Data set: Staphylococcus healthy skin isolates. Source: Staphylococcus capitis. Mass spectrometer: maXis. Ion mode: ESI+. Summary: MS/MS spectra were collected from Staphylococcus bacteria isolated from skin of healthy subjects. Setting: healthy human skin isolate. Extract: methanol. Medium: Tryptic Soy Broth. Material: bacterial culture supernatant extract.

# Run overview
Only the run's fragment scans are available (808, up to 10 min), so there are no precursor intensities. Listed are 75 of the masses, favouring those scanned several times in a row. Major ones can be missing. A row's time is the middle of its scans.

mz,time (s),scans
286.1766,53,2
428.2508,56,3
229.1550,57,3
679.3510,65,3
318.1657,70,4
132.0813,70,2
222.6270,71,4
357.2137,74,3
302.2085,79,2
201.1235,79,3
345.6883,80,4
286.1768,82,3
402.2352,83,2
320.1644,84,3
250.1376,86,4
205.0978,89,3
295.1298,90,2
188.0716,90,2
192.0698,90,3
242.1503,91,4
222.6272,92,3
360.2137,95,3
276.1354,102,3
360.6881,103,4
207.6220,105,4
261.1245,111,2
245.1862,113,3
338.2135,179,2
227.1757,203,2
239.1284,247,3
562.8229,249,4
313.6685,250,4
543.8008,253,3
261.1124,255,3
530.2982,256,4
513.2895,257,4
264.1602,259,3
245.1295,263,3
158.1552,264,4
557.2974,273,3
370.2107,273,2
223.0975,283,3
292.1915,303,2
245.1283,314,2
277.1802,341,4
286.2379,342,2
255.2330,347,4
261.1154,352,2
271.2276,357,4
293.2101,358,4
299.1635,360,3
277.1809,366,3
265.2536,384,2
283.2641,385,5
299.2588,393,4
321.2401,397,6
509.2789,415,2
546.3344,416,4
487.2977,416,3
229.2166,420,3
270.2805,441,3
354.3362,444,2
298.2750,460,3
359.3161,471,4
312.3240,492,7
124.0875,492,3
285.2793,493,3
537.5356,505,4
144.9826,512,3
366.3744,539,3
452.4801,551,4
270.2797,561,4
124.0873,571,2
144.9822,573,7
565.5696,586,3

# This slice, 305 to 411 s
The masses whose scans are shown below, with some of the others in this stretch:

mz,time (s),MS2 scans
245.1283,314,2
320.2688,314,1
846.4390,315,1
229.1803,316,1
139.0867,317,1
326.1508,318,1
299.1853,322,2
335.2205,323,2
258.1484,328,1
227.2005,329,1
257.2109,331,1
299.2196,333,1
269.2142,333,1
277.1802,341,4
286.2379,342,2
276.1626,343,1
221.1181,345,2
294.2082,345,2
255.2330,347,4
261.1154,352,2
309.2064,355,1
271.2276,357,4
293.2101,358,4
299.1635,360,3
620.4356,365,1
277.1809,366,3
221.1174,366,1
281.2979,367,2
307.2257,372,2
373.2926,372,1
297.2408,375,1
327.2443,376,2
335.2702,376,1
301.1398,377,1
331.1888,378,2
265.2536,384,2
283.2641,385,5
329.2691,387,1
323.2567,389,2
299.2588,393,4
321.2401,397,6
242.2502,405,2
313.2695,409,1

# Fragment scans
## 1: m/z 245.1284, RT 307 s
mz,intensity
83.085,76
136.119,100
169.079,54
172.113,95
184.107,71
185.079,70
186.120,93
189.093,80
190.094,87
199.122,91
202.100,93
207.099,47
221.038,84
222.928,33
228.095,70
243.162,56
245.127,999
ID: Mass differences fit CH2O2 to 199.122. Ion formula probably C14H17N2O2+. A better scan would help confirm this.

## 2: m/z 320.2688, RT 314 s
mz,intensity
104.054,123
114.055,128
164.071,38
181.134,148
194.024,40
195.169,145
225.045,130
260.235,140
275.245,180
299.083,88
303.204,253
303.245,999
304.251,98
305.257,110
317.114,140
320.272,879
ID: Mass differences fit NH3 to 303.245, CH3NO to 275.245. Ion C19H34N3O+, likely [M+H]+ of C19H33N3O; structure open. A better scan would help confirm this. Confidence 0.90.
Structure candidates for C19H33N3O [M+H]+, most likely first: CC(C)CC(CCN(C(C)C)C(C)C)(C(N)=O)c1ccccn1 (21%) | 3-tetradecylpyrazine-2-carboxamide, CCCCCCCCCCCCCCc1nccnc1C(N)=O (6%) | other (73%)

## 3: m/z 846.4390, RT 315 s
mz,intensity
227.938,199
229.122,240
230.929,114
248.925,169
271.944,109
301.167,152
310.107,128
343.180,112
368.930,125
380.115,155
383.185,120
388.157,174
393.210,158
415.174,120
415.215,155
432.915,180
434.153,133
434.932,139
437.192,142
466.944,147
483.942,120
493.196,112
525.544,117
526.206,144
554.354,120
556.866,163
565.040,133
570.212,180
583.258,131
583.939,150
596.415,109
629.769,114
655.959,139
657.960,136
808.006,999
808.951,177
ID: Ion formula probably C48H64NO12+. Another ion of the same compound would help confirm this. Some main peaks are unassigned, so the spectrum may be mixed.

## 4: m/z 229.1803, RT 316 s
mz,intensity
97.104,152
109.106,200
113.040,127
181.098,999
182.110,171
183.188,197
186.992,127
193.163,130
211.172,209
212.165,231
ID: Ion formula probably C13H25O3+. A better scan would help confirm this. Some main peaks are unassigned, so the spectrum may be mixed.

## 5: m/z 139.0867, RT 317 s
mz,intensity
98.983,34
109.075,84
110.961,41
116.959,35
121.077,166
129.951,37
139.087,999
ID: Mass differences fit H2O to 121.077, CH2O to 109.075. Ion C7H11N2O+, likely [M+H]+ of C7H10N2O; structure open. Confidence 0.87.
Structure candidates for C7H10N2O [M+H]+, most likely first: (5-cyclopropyl-1H-imidazol-2-yl)methanol, OCc1ncc(C2CC2)[nH]1 (20%) | 3-(1-methylimidazol-2-yl)prop-2-en-1-ol, Cn1ccnc1C=CCO (11%) | 3-(2-methyl-1H-imidazol-5-yl)prop-2-en-1-ol, Cc1ncc(C=CCO)[nH]1 (10%) | (5,6-dimethylpyrazin-2-yl)methanol, Cc1ncc(CO)nc1C (5%) | other (54%)

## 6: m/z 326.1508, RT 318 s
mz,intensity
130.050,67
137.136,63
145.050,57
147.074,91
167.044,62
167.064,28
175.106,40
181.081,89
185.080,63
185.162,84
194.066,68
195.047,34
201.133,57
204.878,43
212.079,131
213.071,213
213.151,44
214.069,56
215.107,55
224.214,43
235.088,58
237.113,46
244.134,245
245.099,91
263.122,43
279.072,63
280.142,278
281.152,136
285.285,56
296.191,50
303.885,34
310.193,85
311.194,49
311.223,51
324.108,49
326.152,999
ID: Mass differences fit C3H9NO2 to 235.088. Ion C18H20N3O3+, likely [M+H]+ of C18H19N3O3; structure open. A better scan would help confirm this. Confidence 0.74.

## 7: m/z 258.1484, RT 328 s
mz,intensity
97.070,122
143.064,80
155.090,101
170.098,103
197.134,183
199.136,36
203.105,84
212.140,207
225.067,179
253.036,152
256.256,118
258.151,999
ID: Ion formula probably C16H20NO2+. A better scan would help confirm this.

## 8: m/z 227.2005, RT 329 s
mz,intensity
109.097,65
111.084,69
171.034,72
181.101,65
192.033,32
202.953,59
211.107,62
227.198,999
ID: Ion formula probably C14H27O2+. A better scan would help confirm this.

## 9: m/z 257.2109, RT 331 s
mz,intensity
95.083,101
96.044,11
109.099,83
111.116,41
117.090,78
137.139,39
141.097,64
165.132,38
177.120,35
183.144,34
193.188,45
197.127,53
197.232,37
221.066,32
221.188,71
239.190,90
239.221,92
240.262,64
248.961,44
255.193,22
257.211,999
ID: Mass differences fit 2 H2O to 221.188. Ion formula probably C15H29O3+. A better scan would help confirm this.

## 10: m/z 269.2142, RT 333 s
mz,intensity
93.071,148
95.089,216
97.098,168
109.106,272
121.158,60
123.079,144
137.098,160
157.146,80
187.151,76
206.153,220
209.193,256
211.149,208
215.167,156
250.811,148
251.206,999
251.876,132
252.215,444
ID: Mass differences fit C2H4O2 to 209.193. Low-mass fragments fit 93.071 C7H9+. No confident formula. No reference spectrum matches.

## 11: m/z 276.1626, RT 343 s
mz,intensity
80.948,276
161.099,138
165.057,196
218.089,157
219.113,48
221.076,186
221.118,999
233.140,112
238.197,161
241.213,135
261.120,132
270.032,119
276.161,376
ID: Candidate ion formulas, none certain: C13H26NO3S+, score 0.09. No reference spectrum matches.

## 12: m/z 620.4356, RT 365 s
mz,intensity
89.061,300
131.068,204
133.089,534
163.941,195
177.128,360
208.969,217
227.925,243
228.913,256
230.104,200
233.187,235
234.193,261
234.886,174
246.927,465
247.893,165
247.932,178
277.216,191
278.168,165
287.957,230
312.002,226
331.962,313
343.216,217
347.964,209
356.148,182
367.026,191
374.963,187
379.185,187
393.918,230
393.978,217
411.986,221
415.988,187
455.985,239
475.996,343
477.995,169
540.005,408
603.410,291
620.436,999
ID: Mass differences fit NH3 to 603.410. Ion formula probably C32H62NO10+. Some main peaks are unassigned, so the spectrum may be mixed.

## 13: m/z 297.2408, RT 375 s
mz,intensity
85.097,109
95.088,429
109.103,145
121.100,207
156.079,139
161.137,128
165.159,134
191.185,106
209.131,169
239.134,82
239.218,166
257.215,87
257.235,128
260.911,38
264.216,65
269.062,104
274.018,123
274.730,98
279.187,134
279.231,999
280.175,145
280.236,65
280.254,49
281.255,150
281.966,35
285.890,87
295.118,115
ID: Mass differences fit H2O to 279.231. Ion formula probably C18H33O3+.

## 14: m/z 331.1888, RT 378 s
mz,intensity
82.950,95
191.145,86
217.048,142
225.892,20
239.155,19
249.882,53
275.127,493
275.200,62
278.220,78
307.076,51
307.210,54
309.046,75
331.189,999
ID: Mass differences fit C4H8 to 275.127. Ion formula probably C20H27O4+. Confidence 0.79.

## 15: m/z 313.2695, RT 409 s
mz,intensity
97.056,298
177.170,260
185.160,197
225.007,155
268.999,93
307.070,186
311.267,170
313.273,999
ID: Ion formula probably C19H37O3+. A better scan would help confirm this. Some main peaks are unassigned, so the spectrum may be mixed.

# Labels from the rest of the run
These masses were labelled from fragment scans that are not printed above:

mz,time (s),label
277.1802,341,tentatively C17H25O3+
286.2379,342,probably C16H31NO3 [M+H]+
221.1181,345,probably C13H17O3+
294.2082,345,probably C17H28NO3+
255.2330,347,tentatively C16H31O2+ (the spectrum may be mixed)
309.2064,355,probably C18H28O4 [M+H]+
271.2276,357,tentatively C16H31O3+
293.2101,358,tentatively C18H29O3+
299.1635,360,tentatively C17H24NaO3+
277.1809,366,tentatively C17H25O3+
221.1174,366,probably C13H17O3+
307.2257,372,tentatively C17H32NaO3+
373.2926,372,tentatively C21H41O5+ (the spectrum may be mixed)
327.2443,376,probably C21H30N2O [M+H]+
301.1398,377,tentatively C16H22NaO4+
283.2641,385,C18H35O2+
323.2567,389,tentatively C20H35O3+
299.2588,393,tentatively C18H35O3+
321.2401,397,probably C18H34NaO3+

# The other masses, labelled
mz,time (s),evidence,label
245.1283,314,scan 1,tentatively C14H17N2O2+
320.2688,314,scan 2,probably C19H33N3O [M+H]+
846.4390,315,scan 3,tentatively C48H64NO12+ (the spectrum may be mixed)
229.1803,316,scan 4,tentatively C13H25O3+ (the spectrum may be mixed)
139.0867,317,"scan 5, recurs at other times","probably C7H10N2O [M+H]+ (perhaps background, or a peak's tail)"
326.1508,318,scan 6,probably C18H19N3O3 [M+H]+
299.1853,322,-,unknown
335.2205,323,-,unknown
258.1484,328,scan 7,tentatively C16H20NO2+
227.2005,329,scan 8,tentatively C14H27O2+
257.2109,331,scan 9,tentatively C15H29O3+
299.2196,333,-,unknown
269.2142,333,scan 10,unknown
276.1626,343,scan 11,unknown
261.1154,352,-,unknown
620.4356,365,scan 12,tentatively C32H62NO10+ (the spectrum may be mixed)
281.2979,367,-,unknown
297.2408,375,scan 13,tentatively C18H33O3+
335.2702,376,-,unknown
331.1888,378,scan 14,tentatively C20H27O4+
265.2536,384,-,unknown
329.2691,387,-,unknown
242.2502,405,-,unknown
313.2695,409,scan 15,tentatively C19H37O3+ (the spectrum may be mixed)